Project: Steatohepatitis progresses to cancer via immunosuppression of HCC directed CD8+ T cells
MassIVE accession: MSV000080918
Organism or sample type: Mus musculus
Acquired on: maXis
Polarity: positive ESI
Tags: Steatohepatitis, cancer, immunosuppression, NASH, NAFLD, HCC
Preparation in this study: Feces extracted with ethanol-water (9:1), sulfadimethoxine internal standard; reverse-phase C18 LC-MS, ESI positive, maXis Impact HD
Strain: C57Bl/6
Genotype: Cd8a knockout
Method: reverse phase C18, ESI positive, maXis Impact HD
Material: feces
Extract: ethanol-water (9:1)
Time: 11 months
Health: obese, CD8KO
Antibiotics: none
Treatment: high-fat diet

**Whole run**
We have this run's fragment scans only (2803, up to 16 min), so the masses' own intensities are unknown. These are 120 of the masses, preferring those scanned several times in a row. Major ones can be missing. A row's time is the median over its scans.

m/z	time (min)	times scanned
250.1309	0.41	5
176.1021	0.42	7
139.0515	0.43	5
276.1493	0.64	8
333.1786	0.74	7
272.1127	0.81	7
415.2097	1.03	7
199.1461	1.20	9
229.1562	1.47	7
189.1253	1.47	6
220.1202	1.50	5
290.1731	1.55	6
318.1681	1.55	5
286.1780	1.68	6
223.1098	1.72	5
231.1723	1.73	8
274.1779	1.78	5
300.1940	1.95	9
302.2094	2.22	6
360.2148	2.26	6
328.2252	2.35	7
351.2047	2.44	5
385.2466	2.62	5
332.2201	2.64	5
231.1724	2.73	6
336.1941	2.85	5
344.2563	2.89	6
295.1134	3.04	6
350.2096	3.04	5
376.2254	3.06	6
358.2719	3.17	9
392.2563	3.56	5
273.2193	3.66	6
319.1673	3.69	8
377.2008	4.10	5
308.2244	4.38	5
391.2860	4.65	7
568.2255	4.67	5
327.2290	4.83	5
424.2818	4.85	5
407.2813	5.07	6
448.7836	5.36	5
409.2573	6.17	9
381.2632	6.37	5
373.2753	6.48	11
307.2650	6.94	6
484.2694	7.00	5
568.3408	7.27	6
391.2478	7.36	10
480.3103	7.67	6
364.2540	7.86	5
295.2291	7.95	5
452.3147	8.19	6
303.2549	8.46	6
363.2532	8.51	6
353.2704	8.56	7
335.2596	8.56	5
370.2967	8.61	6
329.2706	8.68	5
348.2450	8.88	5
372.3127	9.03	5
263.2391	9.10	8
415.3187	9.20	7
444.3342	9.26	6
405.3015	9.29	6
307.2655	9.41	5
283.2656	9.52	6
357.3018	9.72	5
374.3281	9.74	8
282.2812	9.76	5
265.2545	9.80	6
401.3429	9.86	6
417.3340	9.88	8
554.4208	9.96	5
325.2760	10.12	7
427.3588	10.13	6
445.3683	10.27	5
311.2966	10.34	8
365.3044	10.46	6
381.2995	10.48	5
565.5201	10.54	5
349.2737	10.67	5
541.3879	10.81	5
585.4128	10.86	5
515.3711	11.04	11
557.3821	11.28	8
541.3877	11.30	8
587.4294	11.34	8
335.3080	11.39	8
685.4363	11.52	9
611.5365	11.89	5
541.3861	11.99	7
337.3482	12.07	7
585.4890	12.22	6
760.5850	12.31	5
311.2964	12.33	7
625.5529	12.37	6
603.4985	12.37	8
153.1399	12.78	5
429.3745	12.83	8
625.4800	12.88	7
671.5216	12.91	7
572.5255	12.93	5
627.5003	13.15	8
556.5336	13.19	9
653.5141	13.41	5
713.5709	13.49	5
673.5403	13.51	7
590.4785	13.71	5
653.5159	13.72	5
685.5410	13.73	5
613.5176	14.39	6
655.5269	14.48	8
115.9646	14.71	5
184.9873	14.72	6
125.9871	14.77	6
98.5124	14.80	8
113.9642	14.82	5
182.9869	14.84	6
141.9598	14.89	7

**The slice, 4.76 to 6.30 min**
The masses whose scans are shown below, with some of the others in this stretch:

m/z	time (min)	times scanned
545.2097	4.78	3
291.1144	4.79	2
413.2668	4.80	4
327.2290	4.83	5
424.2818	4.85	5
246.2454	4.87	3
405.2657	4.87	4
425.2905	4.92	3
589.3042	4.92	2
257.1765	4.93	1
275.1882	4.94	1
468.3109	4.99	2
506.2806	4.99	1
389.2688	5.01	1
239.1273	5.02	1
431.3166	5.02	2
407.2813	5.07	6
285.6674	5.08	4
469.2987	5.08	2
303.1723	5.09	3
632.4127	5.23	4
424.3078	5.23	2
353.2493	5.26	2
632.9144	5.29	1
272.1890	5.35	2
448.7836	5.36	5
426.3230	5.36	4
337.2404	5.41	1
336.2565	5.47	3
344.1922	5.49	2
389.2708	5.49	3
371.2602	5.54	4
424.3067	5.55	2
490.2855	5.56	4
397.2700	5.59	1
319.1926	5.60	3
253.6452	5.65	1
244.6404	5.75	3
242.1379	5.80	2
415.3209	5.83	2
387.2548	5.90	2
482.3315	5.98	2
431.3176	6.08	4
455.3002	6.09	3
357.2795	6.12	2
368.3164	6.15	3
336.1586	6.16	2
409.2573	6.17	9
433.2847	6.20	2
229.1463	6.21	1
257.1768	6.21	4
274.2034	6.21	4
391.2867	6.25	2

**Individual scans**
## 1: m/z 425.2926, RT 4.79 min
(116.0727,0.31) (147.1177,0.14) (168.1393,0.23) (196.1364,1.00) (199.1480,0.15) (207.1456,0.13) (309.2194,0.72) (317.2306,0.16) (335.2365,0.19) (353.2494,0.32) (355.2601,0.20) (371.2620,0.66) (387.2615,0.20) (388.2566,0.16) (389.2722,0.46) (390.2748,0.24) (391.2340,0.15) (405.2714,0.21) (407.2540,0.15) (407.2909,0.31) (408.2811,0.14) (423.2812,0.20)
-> Tentative composition C24H41O6+.

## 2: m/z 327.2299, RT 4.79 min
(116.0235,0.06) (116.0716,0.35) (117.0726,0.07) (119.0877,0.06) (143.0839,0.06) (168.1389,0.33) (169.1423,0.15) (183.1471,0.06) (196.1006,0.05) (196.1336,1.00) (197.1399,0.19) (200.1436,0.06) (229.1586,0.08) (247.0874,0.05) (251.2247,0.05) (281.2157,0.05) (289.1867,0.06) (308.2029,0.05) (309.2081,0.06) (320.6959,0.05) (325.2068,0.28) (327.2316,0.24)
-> C17H31N2O4+; most likely C17H30N2O4 as [M+H]+. No structure assigned. This scan alone may not settle the call.
Peak formulas, by exact mass: 327.2316 C17H31N2O4+ (precursor) | 229.1586 C16H21O+ | 200.1436 C14H18N+ | 196.1336 C11H18NO2+ | 168.1389 C10H18NO+ | 116.0716 C5H10NO2+

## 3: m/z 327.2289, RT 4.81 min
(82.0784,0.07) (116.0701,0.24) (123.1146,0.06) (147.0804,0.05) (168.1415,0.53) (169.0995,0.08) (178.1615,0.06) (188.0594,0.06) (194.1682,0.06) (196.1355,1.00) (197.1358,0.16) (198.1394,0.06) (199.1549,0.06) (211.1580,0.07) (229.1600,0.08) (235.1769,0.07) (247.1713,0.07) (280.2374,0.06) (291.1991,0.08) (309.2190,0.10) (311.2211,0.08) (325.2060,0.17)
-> C17H31N2O4+; most likely C17H30N2O4 as [M+H]+. No structure assigned. This scan alone may not settle the call.
Peak formulas, by exact mass: 309.2190 C17H29N2O3+ | 247.1713 C16H23O2+ | 229.1600 C16H21O+ | 196.1355 C11H18NO2+ | 178.1615 C12H20N+ | 169.0995 C8H13N2O2+ | 147.0804 C10H11O+ | 116.0701 C5H10NO2+

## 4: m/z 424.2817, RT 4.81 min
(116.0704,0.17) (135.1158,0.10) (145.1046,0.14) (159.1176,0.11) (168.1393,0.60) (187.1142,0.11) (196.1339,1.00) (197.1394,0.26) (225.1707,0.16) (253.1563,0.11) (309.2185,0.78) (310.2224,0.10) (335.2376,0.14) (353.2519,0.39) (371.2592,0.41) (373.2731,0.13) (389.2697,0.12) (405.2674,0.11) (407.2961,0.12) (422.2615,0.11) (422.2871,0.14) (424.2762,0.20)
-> Tentative composition C22H38N3O5+.
Peak formulas, by exact mass: 309.2185 C17H29N2O3+ | 253.1563 C13H21N2O3+ | 196.1339 C11H18NO2+ | 187.1142 C13H15O+ | 168.1393 C10H18NO+ | 159.1176 C12H15+ | 116.0704 C5H10NO2+

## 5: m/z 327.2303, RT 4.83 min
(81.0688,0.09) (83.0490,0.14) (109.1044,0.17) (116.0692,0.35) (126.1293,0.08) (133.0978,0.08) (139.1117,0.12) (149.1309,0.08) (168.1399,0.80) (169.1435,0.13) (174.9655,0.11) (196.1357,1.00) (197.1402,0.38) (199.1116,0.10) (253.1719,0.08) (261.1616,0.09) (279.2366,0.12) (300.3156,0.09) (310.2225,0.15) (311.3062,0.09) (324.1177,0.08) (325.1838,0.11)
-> C17H31N2O4+; most likely C17H30N2O4 as [M+H]+. No structure assigned. This scan alone may not settle the call.
Peak formulas, by exact mass: 261.1616 C15H21N2O2+ | 199.1116 C14H15O+ | 196.1357 C11H18NO2+ | 168.1399 C10H18NO+ | 139.1117 C9H15O+ | 133.0978 C5H13N2O2+ | 126.1293 C8H16N+ | 83.0490 C5H7O+

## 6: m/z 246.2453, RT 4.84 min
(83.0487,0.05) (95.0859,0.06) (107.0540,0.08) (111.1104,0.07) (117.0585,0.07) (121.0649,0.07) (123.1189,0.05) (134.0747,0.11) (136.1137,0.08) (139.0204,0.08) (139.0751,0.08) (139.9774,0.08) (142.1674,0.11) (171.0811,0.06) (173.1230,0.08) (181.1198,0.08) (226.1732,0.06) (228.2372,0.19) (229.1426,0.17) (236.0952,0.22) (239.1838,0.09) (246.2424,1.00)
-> Tentative composition C14H32NO2+. This scan alone may not settle the call.

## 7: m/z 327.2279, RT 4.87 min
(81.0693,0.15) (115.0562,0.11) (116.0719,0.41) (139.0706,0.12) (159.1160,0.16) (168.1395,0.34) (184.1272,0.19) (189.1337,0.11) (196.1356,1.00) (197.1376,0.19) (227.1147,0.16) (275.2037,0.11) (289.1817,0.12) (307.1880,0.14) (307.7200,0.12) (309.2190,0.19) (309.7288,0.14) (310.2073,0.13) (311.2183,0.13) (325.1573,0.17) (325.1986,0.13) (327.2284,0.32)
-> C17H31N2O4+; most likely C17H30N2O4 as [M+H]+. No structure assigned. This scan alone may not settle the call.
Peak formulas, by exact mass: 327.2284 C17H31N2O4+ (precursor) | 309.2190 C17H29N2O3+ | 196.1356 C11H18NO2+ | 168.1395 C10H18NO+ | 116.0719 C5H10NO2+ | 115.0562 C9H7+ | 81.0693 C6H9+

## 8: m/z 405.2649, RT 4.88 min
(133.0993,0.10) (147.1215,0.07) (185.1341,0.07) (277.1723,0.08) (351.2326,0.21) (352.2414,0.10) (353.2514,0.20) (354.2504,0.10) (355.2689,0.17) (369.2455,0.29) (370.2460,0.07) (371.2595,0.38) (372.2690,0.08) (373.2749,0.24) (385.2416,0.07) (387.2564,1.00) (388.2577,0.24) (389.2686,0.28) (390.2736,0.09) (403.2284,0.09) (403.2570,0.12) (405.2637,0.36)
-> The ion is C24H37O5+.

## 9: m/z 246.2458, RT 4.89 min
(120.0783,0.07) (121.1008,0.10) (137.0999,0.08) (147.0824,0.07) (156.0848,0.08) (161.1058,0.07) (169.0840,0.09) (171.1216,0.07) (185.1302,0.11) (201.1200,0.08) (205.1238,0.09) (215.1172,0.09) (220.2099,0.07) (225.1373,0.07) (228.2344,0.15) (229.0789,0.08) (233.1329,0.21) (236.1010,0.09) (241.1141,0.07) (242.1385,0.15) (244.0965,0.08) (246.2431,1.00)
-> Tentative composition C14H32NO2+. This scan alone may not settle the call.

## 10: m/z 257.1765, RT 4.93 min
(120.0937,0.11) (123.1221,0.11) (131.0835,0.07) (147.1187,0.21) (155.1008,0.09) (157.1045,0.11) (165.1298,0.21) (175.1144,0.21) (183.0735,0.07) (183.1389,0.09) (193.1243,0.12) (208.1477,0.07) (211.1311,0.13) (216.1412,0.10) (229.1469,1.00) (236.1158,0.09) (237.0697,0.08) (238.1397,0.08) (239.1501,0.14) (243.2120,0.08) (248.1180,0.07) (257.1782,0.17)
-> The ion is C14H25O4+. This scan alone may not settle the call. Some main peaks are unassigned, so the spectrum may be mixed.

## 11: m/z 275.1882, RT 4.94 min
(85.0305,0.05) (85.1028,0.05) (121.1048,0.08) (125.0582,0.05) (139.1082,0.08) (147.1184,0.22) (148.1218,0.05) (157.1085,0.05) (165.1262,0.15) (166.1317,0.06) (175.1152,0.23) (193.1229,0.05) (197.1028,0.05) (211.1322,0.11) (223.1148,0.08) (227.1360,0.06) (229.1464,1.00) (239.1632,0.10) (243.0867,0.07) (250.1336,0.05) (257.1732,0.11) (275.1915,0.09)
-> C14H27O5+; most likely C14H26O5 as [M+H]+. No structure assigned. This scan alone may not settle the call.
Peak formulas, by exact mass: 229.1464 C12H21O4+ | 211.1322 C12H19O3+ | 193.1229 C12H17O2+ | 147.1184 C11H15+ | 85.1028 C6H13+
Structure candidates for C14H26O5 [M+H]+, most likely first: 12-ethoxy-3-hydroxy-12-oxododecanoic acid, CCOC(=O)CCCCCCCCC(O)CC(=O)O (15%) | dimethyl 2-(3-hydroxypropyl)nonanedioate, COC(=O)CCCCCCC(CCCO)C(=O)OC (9%) | not listed (76%)

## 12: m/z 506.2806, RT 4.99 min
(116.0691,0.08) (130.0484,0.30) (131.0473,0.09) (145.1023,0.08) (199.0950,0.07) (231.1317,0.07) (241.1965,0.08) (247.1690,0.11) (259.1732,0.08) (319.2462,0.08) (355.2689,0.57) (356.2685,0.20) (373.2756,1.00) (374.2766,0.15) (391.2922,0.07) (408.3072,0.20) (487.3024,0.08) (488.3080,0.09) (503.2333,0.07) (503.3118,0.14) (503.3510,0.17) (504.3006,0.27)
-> C24H44NO8S+; most likely C24H40O8S as [M+NH4]+. No structure assigned.

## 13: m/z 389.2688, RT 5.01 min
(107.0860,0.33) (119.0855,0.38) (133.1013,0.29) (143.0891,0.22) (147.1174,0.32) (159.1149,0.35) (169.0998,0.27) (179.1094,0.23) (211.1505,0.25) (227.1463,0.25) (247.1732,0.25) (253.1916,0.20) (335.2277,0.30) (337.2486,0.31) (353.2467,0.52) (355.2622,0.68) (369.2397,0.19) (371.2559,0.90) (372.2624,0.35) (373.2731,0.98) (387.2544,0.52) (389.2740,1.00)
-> The ion is C24H37O4+. This scan alone may not settle the call.

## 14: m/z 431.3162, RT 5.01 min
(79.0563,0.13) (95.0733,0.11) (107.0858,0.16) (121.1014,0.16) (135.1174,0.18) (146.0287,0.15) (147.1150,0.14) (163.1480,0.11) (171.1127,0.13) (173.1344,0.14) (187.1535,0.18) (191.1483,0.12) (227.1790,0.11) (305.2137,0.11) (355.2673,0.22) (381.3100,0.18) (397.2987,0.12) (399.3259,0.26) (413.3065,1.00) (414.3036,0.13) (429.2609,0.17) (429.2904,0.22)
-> Tentative composition C27H43O4+.
Peak formulas, by exact mass: 413.3065 C27H41O3+ | 355.2673 C24H35O2+ | 305.2137 C19H29O3+ | 227.1790 C17H23+ | 173.1344 C13H17+ | 163.1480 C12H19+ | 135.1174 C10H15+ | 121.1014 C9H13+ | 107.0858 C8H11+

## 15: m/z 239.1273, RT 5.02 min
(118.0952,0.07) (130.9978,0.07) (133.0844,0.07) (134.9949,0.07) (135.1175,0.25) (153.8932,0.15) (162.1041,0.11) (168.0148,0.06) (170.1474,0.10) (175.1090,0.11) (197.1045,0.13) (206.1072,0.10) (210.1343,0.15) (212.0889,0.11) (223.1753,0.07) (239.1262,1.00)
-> The ion is C11H20NaO4+. Another ion of the same compound would help confirm this.

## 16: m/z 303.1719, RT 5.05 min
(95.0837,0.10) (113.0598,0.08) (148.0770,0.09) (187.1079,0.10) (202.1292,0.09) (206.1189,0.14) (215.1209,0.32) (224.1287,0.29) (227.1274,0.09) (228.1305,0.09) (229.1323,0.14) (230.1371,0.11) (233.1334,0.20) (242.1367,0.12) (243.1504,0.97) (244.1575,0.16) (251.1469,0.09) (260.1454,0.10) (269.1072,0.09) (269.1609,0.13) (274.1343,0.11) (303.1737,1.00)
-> C17H23N2O3+; most likely C17H22N2O3 as [M+H]+. No structure assigned.
Peak formulas, by exact mass: 303.1737 C17H23N2O3+ (precursor) | 243.1504 C15H19N2O+ | 224.1287 C12H18NO3+ | 215.1209 C13H15N2O+ | 206.1189 C12H16NO2+ | 187.1079 C8H15N2O3+ | 148.0770 C9H10NO+ | 113.0598 C6H9O2+

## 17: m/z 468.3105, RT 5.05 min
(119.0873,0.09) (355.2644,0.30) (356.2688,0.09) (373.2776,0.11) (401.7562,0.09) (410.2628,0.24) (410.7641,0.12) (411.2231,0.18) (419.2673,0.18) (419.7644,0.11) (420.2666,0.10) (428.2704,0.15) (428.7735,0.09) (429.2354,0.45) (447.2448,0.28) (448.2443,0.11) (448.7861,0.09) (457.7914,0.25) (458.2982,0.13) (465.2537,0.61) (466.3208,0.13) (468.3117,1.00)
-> Small ions: 119.0873 C9H11+. No formula scored well. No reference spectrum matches.

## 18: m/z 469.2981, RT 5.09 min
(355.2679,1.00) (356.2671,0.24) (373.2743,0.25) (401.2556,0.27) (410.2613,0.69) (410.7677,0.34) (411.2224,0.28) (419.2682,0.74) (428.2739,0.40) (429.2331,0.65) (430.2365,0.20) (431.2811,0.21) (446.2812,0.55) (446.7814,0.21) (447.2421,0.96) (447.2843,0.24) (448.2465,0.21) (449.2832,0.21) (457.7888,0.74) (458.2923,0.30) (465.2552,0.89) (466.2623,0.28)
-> No formula scored well. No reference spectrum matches.

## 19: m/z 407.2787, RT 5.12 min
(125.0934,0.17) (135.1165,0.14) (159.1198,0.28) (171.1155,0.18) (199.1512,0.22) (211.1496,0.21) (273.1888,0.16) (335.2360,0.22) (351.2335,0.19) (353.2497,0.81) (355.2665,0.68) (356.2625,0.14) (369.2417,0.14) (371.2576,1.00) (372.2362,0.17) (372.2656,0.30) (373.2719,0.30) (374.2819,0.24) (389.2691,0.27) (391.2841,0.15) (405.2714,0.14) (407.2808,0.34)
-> Tentative composition C24H39O5+.

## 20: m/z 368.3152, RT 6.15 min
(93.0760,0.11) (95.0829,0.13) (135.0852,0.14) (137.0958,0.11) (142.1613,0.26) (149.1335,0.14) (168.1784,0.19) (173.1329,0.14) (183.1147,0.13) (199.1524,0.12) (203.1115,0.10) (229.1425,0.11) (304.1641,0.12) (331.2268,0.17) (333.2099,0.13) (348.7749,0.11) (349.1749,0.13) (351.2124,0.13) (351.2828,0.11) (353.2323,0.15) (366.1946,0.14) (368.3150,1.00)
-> The ion is C20H43NNaO3+. Another ion of the same compound would help confirm this.

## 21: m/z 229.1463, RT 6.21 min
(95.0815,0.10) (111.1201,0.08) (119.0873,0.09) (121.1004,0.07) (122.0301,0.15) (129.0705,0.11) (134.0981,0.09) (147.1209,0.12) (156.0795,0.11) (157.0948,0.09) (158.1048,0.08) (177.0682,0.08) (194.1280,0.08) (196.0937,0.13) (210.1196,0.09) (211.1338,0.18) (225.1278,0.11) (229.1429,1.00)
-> Tentative composition C12H21O4+. This scan alone may not settle the call.

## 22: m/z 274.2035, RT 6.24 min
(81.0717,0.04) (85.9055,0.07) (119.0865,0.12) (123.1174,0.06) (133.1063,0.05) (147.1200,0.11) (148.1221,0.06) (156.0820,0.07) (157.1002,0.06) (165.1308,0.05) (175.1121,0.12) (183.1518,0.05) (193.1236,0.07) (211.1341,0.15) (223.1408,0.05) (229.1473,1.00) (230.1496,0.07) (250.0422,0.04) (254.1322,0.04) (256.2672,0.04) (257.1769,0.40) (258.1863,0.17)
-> Tentative composition C14H28NO4+. This scan alone may not settle the call. Some main peaks are unassigned, so the spectrum may be mixed.

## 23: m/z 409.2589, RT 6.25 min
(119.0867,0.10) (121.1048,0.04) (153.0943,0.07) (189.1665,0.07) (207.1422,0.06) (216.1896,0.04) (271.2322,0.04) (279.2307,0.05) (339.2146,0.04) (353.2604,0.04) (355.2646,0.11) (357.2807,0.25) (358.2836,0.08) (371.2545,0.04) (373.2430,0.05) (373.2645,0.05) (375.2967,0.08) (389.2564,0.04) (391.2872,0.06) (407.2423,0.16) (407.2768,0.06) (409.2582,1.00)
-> Tentative composition C23H37O6+. Another ion of the same compound would help confirm this.

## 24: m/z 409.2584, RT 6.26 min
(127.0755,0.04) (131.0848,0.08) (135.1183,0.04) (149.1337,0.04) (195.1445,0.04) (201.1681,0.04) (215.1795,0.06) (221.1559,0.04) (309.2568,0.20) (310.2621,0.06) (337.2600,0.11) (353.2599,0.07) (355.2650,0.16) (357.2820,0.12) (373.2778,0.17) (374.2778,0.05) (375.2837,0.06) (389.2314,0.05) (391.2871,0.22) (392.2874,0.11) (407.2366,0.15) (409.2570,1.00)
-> Small ions: 149.1337 C11H17+, 135.1183 C10H15+. No formula scored well. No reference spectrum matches.

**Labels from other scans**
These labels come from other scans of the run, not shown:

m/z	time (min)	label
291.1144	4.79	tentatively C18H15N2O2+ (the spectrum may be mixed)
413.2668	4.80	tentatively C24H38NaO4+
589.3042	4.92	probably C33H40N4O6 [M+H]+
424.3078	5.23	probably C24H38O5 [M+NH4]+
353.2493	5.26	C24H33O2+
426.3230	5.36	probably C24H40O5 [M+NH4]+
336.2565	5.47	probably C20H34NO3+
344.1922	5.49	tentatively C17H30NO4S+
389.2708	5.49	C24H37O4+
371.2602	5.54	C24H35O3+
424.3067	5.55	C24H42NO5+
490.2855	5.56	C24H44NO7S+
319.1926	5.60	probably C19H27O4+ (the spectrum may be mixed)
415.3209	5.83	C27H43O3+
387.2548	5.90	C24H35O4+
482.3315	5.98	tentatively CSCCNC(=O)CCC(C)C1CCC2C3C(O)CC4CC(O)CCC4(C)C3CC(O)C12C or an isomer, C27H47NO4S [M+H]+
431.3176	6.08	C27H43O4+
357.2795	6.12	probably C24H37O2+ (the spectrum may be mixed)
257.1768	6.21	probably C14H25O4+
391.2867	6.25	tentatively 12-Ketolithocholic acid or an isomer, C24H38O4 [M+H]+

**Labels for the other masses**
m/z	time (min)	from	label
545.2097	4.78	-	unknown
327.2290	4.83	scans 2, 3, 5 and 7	probably C17H30N2O4 [M+H]+
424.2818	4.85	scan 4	tentatively C22H38N3O5+
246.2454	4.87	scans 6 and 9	tentatively C14H32NO2+
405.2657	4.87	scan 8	probably C24H37O5+
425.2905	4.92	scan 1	tentatively C24H41O6+
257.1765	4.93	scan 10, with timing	probably [M+H-H2O]+ of the molecule that gives 275.1882 (C14H26O5)
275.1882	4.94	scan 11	probably C14H26O5 [M+H]+
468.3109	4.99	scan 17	unknown
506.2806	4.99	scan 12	probably C24H40O8S [M+NH4]+
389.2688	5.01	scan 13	probably C24H37O4+
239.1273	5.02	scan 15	probably C11H20NaO4+
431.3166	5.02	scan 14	tentatively C27H43O4+
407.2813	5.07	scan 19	tentatively C24H39O5+
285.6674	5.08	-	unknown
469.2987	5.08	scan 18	unknown
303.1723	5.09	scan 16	probably C17H22N2O3 [M+H]+
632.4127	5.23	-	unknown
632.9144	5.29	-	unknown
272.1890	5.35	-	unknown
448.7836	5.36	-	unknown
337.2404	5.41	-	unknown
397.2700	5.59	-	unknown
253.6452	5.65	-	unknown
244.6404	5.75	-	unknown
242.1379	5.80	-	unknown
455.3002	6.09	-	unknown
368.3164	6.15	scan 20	probably C20H43NNaO3+
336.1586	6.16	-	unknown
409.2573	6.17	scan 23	tentatively C23H37O6+
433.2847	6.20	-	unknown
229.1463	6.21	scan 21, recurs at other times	tentatively C12H21O4+ (perhaps background, or a peak's tail)
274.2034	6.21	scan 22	tentatively C14H28NO4+ (the spectrum may be mixed)

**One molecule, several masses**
- At 4.94 min, 2 masses probably come from one molecule, C14H26O5: 275.1882 [M+H]+ and 257.1765 [M+H-H2O]+.